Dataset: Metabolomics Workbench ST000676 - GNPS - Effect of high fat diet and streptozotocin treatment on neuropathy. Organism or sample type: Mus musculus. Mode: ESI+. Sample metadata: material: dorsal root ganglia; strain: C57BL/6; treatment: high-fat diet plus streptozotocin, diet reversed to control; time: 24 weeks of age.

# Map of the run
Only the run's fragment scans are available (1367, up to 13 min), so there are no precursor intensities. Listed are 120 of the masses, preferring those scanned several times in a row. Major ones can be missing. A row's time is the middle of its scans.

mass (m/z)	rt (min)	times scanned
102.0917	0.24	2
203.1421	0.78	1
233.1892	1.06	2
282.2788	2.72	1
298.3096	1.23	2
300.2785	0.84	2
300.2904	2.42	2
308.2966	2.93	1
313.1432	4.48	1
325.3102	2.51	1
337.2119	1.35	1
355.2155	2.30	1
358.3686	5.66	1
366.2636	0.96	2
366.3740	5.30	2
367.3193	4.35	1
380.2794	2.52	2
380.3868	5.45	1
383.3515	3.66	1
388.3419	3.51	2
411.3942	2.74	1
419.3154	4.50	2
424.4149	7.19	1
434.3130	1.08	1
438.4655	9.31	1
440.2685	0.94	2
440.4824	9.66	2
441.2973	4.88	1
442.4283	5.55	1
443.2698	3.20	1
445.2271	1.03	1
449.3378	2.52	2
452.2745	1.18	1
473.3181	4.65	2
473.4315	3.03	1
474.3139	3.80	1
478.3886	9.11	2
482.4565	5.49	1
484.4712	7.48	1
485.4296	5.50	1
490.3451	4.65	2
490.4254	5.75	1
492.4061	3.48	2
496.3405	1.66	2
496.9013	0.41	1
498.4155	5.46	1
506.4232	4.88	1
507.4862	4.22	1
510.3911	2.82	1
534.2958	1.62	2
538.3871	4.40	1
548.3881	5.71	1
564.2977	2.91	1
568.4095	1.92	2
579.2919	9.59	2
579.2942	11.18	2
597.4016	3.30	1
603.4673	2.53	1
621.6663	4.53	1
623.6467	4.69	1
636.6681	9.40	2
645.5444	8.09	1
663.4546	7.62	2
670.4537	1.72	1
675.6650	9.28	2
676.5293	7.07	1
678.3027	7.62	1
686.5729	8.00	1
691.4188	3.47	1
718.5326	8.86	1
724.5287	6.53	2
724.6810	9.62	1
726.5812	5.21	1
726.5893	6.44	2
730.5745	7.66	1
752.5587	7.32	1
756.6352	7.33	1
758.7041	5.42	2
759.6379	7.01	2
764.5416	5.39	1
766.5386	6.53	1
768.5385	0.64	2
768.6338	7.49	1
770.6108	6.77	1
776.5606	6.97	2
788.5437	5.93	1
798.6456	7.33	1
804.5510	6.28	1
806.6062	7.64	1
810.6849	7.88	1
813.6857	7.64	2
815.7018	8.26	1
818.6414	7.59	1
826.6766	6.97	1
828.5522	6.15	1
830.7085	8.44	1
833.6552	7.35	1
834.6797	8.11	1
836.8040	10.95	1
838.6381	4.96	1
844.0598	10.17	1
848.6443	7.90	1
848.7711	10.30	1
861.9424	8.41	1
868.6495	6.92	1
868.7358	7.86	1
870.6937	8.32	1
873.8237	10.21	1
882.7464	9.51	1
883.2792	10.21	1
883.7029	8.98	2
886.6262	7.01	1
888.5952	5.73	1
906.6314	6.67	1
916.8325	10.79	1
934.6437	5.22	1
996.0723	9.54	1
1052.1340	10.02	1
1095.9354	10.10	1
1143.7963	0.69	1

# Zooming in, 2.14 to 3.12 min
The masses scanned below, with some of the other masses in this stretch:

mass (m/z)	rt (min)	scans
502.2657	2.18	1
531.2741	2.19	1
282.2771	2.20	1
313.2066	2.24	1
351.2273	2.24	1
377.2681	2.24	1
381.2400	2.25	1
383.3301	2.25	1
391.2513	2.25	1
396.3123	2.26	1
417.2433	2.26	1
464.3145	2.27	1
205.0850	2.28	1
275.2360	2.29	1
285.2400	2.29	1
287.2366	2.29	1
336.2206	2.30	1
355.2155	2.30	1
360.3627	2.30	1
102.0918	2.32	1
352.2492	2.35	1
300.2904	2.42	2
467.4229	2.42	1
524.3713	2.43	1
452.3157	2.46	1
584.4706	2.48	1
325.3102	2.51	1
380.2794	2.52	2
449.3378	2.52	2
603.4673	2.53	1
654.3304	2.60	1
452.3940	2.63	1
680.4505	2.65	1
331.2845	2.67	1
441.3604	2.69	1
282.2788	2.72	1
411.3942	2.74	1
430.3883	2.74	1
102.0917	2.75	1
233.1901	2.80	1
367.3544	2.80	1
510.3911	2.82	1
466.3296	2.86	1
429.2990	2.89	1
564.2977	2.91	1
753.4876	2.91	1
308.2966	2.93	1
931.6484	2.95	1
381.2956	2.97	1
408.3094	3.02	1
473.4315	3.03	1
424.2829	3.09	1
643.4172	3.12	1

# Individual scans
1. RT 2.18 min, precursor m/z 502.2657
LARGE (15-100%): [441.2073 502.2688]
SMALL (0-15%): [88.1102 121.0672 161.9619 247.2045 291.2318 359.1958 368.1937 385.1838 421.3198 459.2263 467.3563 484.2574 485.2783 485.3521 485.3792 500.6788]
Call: Formula candidates: C28H40NO5S+ 0.10. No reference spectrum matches.

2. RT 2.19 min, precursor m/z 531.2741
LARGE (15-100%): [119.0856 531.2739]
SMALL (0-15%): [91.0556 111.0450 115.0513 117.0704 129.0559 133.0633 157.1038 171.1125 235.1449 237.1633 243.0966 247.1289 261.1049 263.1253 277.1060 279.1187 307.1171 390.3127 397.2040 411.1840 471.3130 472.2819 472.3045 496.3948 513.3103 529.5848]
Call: Best ion formula, uncertain: C33H39O6+. Another ion of the same compound would help confirm this.
Fragment ions:
119.0856: C9H11+
277.1060: C15H17O5+
307.1171: C16H19O6+
531.2739: C33H39O6+ (precursor)

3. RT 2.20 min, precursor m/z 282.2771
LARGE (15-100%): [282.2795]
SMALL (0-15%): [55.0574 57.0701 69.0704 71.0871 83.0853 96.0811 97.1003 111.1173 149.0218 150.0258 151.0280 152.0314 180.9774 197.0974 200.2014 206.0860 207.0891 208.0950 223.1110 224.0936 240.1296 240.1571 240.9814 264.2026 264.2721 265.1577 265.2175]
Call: By mass alone: 97.1003 C7H13+, 83.0853 C6H11+, 69.0704 C5H9+. No confident formula. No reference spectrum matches.

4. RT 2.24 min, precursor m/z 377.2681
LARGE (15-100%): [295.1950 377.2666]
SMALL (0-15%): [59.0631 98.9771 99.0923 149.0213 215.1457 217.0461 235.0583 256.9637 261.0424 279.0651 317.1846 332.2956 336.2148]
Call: Best ion formula, uncertain: C21H38NaO4+. Another ion of the same compound would help confirm this.

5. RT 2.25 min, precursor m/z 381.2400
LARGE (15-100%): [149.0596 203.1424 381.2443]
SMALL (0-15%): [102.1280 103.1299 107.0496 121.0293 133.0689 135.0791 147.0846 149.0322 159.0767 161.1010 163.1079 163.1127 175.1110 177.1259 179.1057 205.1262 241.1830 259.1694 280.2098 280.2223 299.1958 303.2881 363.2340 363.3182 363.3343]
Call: Best ion formula, uncertain: C25H33O3+. A better scan would help confirm this.

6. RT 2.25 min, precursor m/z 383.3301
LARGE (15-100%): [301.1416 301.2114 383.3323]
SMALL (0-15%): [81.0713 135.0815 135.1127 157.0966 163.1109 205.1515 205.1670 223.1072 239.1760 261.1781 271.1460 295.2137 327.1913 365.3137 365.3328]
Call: Best ion formula, uncertain: C27H43O+. This spectrum alone may not be enough to confirm it.

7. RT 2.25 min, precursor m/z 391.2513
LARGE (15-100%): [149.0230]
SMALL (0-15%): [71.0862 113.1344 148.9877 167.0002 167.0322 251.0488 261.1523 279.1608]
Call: Best ion formula, uncertain: C20H39O5S+. This spectrum alone may not be enough to confirm it.

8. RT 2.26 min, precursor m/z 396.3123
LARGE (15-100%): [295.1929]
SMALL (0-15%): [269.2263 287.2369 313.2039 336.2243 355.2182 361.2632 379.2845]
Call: Composition C23H42NO4+; not identified further.

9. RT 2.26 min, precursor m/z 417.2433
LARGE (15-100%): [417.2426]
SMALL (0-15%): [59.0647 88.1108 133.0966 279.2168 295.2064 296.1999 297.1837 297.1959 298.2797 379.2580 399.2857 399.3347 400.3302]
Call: Best ion formula, uncertain: C23H38KO4+. Another ion of the same compound would help confirm this.

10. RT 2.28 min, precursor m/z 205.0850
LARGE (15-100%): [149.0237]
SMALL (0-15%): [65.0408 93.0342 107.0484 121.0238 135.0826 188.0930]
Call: Likely Monobutyl phthalate, CCCCOC(=O)c1ccccc1C(=O)O (C12H14O4, [M+H-H2O]+).
Structure candidates for C12H14O4 [M+H-H2O]+, most likely first:
Monobutyl phthalate, CCCCOC(=O)c1ccccc1C(=O)O (80%)
something else (20%)
Fragment ions:
107.0484: C7H7O+ loss of C5H6O2
149.0237: C8H5O3+ (*C(=O)c1ccccc1C(=O)O)

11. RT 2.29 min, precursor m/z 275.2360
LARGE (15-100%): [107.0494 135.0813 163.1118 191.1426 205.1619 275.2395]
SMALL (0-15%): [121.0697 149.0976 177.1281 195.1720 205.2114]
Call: Formula candidates: C19H31O+ 0.63. Under C19H31O+: fragments: 191.1426 C13H19O+, 177.1281 C12H17O+, 163.1118 C11H15O+, 135.0813 C9H11O+, 107.0494 C7H7O+. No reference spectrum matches.

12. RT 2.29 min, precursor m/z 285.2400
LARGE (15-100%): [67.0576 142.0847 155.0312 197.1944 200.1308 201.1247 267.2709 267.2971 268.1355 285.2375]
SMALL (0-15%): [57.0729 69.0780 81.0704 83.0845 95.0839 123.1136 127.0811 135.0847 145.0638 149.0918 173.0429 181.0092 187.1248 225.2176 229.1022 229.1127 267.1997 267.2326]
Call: Mass differences fit C2H4O2 to 225.2176. By mass alone: 83.0845 C6H11+, 81.0704 C6H9+. No confident formula. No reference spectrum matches.

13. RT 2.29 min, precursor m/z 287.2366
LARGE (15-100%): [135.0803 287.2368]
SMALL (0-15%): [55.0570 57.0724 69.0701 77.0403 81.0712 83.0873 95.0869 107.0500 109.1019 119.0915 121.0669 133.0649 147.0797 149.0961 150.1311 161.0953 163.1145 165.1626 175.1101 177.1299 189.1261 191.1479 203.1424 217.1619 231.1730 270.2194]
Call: Ion C20H31O+, likely [M+H]+ of C20H30O; structure open.
Fragment ions:
69.0701: C5H9+
107.0500: C7H7O+ loss of C13H24
109.1019: C8H13+ loss of C12H18O
133.0649: C9H9O+ loss of C11H22
135.0803: C9H11O+ loss of C11H20
147.0797: C10H11O+ loss of C10H20
149.0961: C10H13O+ loss of C10H18
161.0953: C11H13O+ loss of C9H18
165.1626: C12H21+ loss of C8H10O
189.1261: C13H17O+ loss of C7H14
203.1424: C14H19O+ loss of C6H12
231.1730: C16H23O+ loss of C4H8
287.2368: C20H31O+ (precursor)

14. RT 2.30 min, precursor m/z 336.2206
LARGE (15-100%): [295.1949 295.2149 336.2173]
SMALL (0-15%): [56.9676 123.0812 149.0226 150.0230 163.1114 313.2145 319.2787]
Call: Formula candidates: C16H34NO4S+ 0.49. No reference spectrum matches.

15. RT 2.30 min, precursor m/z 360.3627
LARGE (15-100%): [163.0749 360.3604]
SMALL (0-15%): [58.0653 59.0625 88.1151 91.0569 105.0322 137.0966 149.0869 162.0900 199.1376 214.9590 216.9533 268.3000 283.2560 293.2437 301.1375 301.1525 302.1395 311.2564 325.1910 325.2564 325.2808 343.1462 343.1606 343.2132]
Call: Composition C25H46N+; not identified further. A better scan would help confirm this.

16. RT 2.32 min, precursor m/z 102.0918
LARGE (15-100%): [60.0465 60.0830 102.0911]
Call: Best ion formula, uncertain: C5H12NO+.

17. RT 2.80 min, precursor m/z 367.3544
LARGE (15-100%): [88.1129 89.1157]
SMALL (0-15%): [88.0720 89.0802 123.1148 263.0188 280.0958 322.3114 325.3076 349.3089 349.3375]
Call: Best ion formula, uncertain: C24H47O2+. Some main peaks are unassigned, so the spectrum may be mixed.

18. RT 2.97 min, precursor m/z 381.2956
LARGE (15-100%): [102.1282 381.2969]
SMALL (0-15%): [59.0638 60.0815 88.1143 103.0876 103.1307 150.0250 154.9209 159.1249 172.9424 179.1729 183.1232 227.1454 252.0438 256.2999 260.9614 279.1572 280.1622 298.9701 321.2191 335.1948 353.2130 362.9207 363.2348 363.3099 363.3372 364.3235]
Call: By mass alone: 102.1282 C6H16N+, 60.0815 C3H10N+. No confident formula. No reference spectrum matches.

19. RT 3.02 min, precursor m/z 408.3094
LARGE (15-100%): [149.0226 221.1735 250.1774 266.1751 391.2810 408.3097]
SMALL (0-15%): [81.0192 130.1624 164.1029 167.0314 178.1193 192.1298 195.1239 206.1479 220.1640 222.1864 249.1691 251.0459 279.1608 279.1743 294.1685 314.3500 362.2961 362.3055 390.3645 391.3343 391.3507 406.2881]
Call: Best ion formula, uncertain: C24H42NO4+. A better scan would help confirm this.
Fragment ions:
149.0226: C8H5O3+
195.1239: C11H17NO2+•
221.1735: C11H25O4+ loss of C13H17N
222.1864: C14H24NO+ loss of C10H18O3
266.1751: C15H24NO3+ loss of C9H18O
294.1685: C16H24NO4+ loss of C8H18
362.3055: C23H40NO2+ loss of CH2O2
408.3097: C24H42NO4+ (precursor)

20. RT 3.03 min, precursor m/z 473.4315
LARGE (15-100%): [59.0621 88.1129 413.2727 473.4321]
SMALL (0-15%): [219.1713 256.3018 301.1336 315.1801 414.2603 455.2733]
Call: By mass alone: 88.1129 C5H14N+. Formula candidates: C27H57N2O4+ 0.14. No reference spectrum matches.

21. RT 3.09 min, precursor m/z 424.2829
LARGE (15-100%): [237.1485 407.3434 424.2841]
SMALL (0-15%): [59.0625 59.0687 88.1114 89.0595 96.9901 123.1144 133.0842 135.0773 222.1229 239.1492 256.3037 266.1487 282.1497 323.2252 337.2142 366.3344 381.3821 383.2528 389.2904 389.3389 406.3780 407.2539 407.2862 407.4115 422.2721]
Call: Best ion formula, uncertain: C27H38NO3+. A better scan would help confirm this.

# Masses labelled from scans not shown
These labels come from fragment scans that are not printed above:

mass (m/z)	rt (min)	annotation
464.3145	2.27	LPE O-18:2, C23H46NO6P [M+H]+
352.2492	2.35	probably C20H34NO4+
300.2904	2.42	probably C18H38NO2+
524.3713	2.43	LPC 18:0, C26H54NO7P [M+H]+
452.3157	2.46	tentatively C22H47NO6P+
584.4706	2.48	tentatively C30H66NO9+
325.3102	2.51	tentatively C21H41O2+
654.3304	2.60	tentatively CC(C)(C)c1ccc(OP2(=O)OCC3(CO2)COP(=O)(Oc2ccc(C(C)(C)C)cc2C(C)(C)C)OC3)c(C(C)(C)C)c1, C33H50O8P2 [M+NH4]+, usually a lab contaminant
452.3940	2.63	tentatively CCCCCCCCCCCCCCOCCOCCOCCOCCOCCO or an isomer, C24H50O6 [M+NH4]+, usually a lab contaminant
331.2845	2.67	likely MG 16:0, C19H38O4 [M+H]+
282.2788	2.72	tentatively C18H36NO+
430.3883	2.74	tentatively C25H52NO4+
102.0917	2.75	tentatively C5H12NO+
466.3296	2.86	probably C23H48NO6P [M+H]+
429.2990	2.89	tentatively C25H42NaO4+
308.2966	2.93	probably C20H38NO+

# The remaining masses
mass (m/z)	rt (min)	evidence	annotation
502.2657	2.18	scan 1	unassigned
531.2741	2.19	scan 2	tentatively C33H39O6+
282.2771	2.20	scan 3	unassigned
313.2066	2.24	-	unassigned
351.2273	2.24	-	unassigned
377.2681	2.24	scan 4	tentatively C21H38NaO4+
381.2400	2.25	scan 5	tentatively C25H33O3+
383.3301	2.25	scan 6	tentatively C27H43O+
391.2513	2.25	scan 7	tentatively C20H39O5S+
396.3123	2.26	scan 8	probably C23H42NO4+
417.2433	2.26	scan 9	tentatively C23H38KO4+
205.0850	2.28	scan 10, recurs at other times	likely Monobutyl phthalate, C12H14O4 [M+H-H2O]+, usually a lab contaminant (perhaps background, or a peak's tail)
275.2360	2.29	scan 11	unassigned
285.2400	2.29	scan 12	unassigned
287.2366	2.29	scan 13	probably C20H30O [M+H]+
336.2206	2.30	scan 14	unassigned
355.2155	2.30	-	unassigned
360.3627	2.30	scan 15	probably C25H46N+
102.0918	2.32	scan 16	tentatively C5H12NO+
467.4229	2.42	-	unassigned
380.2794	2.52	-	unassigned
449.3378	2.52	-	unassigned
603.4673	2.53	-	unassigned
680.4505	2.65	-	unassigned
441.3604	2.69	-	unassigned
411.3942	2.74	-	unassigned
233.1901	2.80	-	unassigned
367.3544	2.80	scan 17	tentatively C24H47O2+ (the spectrum may be mixed)
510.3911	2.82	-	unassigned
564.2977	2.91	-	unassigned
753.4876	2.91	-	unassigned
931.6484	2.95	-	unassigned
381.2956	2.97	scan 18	unassigned
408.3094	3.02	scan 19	tentatively C24H42NO4+
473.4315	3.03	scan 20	unassigned
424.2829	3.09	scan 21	tentatively C27H38NO3+
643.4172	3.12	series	probably a PEG-type polymer or detergent, one of a series 44.026 Da apart in neutral mass